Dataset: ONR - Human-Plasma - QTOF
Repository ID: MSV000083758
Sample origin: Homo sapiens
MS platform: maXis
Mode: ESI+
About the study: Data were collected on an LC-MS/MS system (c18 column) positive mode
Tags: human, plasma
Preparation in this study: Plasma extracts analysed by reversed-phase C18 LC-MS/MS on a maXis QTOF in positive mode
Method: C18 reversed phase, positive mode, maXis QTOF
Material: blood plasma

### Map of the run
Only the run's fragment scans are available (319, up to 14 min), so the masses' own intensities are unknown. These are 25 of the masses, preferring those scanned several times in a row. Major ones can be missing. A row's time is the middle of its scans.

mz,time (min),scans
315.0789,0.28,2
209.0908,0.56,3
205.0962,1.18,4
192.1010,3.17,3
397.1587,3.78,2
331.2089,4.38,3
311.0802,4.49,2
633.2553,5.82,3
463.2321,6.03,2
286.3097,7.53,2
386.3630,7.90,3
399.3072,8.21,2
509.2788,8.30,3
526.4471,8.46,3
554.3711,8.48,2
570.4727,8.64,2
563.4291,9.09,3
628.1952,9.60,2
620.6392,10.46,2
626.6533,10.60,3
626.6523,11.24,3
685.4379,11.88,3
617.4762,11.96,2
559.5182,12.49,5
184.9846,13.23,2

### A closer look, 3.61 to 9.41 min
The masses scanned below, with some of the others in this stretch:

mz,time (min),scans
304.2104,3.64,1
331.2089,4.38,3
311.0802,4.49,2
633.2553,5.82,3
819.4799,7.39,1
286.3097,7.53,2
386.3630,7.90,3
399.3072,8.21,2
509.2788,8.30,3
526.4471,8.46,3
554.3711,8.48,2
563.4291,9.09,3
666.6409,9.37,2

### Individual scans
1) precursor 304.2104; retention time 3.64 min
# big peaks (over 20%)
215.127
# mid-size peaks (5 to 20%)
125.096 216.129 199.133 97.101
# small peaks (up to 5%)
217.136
Ion C15H30NO5+, likely [M]+ of C15H30NO5; structure open. Estimated probability 0.78.
Fragment ions:
  215.127 C11H19O4+ loss of C4H11NO
  199.133 C11H19O3+ loss of C4H11NO2
  125.096 C8H13O+ loss of C7H17NO4
  97.101 C7H13+
Ranked candidates for C15H30NO5 [M]+:
  C[N+](C)(CCO)CCOC(=O)CCCCCCCC(=O)O (in silico), p=18%
  other, p=82%

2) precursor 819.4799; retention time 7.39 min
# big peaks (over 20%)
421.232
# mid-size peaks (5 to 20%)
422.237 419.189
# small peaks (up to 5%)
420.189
Tentative composition C36H78NaO14P2+. Estimated probability 0.82.

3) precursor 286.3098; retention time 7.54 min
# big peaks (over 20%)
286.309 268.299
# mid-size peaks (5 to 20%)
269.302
Ion C18H40NO+, likely [M+H]+ of C18H39NO; structure open. Estimated probability 0.99.
Fragment ions:
  286.309 precursor
  268.299 C18H38N+ loss of H2O
Ranked candidates for C18H39NO [M+H]+:
  1-(pentadecylamino)propan-2-ol, CCCCCCCCCCCCCCCNCC(C)O, p=26%
  other, p=74%

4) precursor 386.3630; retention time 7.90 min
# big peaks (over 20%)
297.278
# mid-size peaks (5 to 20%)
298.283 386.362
Tentative composition C23H48NO3+. A better scan would help confirm this. Estimated probability 0.89.
Fragment ions:
  386.362 precursor
  297.278 C19H37O2+ loss of C4H11NO

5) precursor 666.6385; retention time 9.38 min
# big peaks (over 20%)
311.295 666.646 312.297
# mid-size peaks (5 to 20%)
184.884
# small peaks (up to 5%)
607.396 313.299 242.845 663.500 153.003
Formula candidates: C42H84NO4+ 0.57.

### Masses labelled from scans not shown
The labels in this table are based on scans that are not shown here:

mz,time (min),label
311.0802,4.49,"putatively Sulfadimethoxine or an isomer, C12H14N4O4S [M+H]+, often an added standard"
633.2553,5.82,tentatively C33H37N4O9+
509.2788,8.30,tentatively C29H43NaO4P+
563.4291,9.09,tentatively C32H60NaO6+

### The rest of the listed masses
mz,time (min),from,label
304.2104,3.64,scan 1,probably C15H30NO5 [M]+
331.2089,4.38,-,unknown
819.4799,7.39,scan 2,tentatively C36H78NaO14P2+
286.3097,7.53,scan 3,probably C18H39NO [M+H]+
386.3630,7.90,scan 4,tentatively C23H48NO3+
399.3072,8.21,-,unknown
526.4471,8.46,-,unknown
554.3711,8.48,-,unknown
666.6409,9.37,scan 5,unknown